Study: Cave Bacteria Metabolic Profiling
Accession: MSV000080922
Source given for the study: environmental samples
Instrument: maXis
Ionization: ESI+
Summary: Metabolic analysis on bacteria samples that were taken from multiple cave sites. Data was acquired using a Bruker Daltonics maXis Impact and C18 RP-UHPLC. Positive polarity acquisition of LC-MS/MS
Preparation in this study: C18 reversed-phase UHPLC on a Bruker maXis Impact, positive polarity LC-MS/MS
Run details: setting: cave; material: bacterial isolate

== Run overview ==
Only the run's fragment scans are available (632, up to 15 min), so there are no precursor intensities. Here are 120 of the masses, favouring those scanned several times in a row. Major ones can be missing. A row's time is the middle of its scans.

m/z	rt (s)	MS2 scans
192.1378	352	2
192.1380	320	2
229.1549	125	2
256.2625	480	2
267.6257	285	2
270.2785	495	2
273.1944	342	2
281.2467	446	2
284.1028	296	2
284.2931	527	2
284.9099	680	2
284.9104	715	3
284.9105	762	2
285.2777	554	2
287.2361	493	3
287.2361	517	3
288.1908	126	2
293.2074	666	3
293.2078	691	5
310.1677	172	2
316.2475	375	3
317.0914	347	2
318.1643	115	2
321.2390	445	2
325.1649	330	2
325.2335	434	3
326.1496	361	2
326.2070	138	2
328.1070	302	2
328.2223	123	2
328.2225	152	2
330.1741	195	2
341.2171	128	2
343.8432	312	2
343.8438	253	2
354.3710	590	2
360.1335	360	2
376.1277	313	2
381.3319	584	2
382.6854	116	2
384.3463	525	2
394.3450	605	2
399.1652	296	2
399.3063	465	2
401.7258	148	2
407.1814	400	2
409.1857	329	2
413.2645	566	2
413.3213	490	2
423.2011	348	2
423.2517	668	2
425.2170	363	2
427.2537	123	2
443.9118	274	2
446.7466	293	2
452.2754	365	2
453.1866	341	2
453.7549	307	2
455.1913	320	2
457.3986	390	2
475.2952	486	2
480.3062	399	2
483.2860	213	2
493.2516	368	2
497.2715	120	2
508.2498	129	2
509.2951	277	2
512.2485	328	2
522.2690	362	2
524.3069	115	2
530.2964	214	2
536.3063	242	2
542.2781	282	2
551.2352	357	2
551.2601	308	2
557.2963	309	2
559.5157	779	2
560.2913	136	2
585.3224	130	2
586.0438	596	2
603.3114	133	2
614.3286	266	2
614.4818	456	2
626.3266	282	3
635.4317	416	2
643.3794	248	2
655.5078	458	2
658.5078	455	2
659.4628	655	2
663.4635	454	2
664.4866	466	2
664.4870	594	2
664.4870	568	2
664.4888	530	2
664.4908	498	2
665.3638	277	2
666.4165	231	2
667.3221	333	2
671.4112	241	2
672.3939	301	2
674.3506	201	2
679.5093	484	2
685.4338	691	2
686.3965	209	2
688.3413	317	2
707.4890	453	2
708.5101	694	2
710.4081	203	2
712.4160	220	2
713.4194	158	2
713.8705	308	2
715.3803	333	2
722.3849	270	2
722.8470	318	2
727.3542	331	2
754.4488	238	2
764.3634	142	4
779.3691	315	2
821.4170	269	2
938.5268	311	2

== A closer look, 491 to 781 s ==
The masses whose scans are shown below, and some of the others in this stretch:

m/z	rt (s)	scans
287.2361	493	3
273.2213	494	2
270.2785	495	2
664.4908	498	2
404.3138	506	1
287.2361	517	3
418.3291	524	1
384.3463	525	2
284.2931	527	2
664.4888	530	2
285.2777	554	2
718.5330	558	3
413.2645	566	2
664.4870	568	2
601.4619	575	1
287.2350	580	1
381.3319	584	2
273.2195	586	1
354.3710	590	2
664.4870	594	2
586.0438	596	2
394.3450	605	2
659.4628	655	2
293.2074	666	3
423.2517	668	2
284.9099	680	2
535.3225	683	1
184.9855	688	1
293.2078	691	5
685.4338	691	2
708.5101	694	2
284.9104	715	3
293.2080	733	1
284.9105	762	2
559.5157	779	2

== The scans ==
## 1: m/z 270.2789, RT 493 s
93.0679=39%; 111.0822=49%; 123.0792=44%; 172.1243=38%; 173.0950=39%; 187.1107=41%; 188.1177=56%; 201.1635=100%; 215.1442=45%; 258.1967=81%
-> The ion is C17H36NO+. This scan alone may not settle the call. Much of the strong signal is not assigned to this ion.

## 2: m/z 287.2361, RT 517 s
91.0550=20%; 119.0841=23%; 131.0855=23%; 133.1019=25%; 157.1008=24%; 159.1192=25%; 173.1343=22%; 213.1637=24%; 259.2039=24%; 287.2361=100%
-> The ion is C20H31O+.
Fragment ions:
91.0550 C7H7+
119.0841 C9H11+
131.0855 C10H11+
133.1019 C10H13+
157.1008 C12H13+
173.1343 C13H17+
213.1637 C16H21+ (C4H10O lost)
259.2039 C18H27O+ (C2H4 lost)
287.2361 C20H31O+ precursor

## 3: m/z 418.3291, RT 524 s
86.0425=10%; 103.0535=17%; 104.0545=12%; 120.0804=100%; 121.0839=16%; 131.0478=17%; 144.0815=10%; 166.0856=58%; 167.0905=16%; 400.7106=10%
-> Ion C26H44NO3+, likely [M+H]+ of C26H43NO3; structure open. Likely class: Carboxylic acids and derivatives.
Fragment ions:
103.0535 C8H7+
120.0804 C8H10N+
131.0478 C9H7O+
144.0815 C10H10N+
166.0856 C9H12NO2+
Structure candidates for C26H43NO3 [M+H]+, most likely first:
Phe-C17:0, CCCCCCCCCCCCCCCCC(=O)NC(Cc1ccccc1)C(=O)O (in silico) 8%
other 92%

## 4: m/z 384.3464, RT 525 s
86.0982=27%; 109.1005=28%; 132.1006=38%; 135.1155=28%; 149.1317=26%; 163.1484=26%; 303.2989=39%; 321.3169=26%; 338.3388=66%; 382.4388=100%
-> Ion C23H46NO3+, likely [M+H]+ of C23H45NO3; structure open.
Fragment ions:
86.0982 C5H12N+
109.1005 C8H13+
132.1006 C6H14NO2+
135.1155 C10H15+
149.1317 C11H17+
163.1484 C12H19+
321.3169 C22H41O+ (CH5NO2 lost)
338.3388 C22H44NO+ (CH2O2 lost)
Structure candidates for C23H45NO3 [M+H]+, most likely first:
23-amino-23-oxotricosanoic acid, NC(=O)CCCCCCCCCCCCCCCCCCCCCC(=O)O 19%
other 81%

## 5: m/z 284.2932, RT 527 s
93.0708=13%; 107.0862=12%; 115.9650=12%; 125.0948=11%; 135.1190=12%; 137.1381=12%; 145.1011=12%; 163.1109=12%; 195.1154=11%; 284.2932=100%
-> Ion formula probably C18H38NO+. This scan alone may not settle the call.

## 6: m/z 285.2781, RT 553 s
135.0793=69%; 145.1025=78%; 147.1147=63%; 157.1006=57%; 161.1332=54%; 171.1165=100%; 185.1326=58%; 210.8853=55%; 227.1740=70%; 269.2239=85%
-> Ion formula probably C18H37O2+. This scan alone may not settle the call. Much of the strong signal is not assigned to this ion.

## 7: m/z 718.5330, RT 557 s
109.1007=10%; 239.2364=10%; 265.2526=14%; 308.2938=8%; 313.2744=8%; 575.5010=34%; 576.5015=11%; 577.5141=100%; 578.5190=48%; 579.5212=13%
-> Ion formula probably C39H77NO8P+. Likely class: Glycerophospholipids. This scan alone may not settle the call.
Fragment ions:
109.1007 C8H13+
239.2364 C16H31O+
265.2526 C18H33O+
308.2938 C20H38NO+
313.2744 C19H37O3+

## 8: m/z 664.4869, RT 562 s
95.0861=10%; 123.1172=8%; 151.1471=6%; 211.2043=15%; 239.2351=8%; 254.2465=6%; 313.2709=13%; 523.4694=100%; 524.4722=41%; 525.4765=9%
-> The ion is C35H71NO8P+. Likely class: Glycerophospholipids.
Fragment ions:
95.0861 C7H11+
123.1172 C9H15+
151.1471 C11H19+
211.2043 C14H27O+
239.2351 C16H31O+
254.2465 C16H32NO+
313.2709 C19H37O3+
523.4694 C33H63O4+

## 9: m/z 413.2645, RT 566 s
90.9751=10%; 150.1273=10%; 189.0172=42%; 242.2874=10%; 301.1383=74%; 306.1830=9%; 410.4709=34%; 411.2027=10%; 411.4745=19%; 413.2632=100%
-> The ion is C24H38NaO4+. This scan alone may not settle the call.

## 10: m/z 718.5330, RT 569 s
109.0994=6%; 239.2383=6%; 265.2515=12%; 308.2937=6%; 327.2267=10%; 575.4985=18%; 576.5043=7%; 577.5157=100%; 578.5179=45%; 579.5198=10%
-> Ion C39H77NO8P+, likely [M+H]+ of C39H76NO8P; structure open. Likely class: Glycerophospholipids. This scan alone may not settle the call.
Fragment ions:
109.0994 C8H13+
239.2383 C16H31O+
265.2515 C18H33O+
308.2937 C20H38NO+
577.5157 C37H69O4+

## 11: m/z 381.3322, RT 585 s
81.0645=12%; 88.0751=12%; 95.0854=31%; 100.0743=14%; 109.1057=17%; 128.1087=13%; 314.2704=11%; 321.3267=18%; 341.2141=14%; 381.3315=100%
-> Low-mass fragments fit 128.1087 C7H14NO+, 88.0751 C4H10NO+.

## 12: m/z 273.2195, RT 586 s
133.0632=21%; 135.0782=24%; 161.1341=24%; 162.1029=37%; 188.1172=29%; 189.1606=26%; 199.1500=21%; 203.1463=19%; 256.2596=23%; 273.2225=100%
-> Ion formula probably C19H29O+. This scan alone may not settle the call. Much of the strong signal is not assigned to this ion.

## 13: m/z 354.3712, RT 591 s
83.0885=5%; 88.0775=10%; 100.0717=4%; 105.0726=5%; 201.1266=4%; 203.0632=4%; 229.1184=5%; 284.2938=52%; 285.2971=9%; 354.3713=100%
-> Ion C23H48NO+, likely [M+H]+ of C23H47NO; structure open.
Fragment ions:
88.0775 C4H10NO+
284.2938 C18H38NO+ (C5H10 lost)
354.3713 C23H48NO+ precursor
Structure candidates for C23H47NO [M+H]+, most likely first:
amylamine-C18:0, CCCCCCCCCCCCCCCCCC(=O)NCCCCC 13%
N-(3-methylbutyl)octadecanamide, CCCCCCCCCCCCCCCCCC(=O)NCCC(C)C 7%
other 80%

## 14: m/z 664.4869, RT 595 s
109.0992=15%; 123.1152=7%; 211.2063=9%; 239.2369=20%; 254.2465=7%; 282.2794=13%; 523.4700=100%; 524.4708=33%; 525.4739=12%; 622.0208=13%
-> Ion C35H71NO8P+, likely [M+H]+ of C35H70NO8P; structure open. Likely class: Glycerophospholipids.
Fragment ions:
123.1152 C9H15+
211.2063 C14H27O+
239.2369 C16H31O+
254.2465 C16H32NO+
282.2794 C18H36NO+
523.4700 C33H63O4+

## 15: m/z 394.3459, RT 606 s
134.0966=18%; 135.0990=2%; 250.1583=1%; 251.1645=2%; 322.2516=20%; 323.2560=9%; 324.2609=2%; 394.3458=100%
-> Tentatively DODPA, CC(C)(C)CC(C)(C)c1ccc(Nc2ccc(C(C)(C)CC(C)(C)C)cc2)cc1 (C28H43N, [M+H]+). Likely class: Benzene and substituted derivatives.
Fragment ions:
134.0966 C9H12N+
322.2516 C23H32N+ (C5H12 lost)
394.3458 C28H44N+ precursor
Structure candidates for C28H43N [M+H]+, most likely first:
DODPA, CC(C)(C)CC(C)(C)c1ccc(Nc2ccc(C(C)(C)CC(C)(C)C)cc2)cc1 70%
CCCCCC(C)(C)c1ccc(Nc2ccc(C(C)(C)CCCCC)cc2)cc1 12%
CCC(C)(C)C(C)(C)c1ccc(Nc2ccc(C(C)(C)C(C)(C)CC)cc2)cc1 4%
other 14%

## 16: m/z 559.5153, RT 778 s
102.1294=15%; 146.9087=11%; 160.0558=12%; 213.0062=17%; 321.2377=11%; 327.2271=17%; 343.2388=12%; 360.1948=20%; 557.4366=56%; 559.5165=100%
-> Low-mass fragments fit 102.1294 C6H16N+.

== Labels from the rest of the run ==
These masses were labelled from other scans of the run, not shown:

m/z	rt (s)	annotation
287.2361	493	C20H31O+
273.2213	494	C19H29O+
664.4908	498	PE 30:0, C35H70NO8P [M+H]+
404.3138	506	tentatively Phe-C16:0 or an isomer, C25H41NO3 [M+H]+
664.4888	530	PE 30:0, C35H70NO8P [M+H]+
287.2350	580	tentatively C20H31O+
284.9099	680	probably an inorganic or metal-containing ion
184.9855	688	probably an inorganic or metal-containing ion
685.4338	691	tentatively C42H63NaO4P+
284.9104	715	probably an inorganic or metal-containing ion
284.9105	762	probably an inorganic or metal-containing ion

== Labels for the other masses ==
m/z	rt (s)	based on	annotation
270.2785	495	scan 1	probably C17H36NO+ (the spectrum may be mixed)
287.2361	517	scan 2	C20H31O+
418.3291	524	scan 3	probably C26H43NO3 [M+H]+
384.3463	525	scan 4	probably C23H45NO3 [M+H]+
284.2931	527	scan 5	tentatively C18H38NO+
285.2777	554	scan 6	tentatively C18H37O2+ (the spectrum may be mixed)
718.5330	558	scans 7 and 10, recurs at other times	probably C39H76NO8P [M+H]+ (perhaps background, or a peak's tail)
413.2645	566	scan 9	probably C24H38NaO4+
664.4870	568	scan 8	C35H71NO8P+
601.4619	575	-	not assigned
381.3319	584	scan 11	not assigned
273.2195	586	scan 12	tentatively C19H29O+ (the spectrum may be mixed)
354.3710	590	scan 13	probably C23H47NO [M+H]+
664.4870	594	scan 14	probably C35H70NO8P [M+H]+
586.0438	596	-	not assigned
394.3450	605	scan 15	tentatively DODPA, C28H43N [M+H]+, usually a lab contaminant
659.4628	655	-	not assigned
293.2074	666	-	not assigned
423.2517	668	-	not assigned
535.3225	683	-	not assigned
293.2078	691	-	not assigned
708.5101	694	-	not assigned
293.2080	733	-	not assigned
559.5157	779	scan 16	not assigned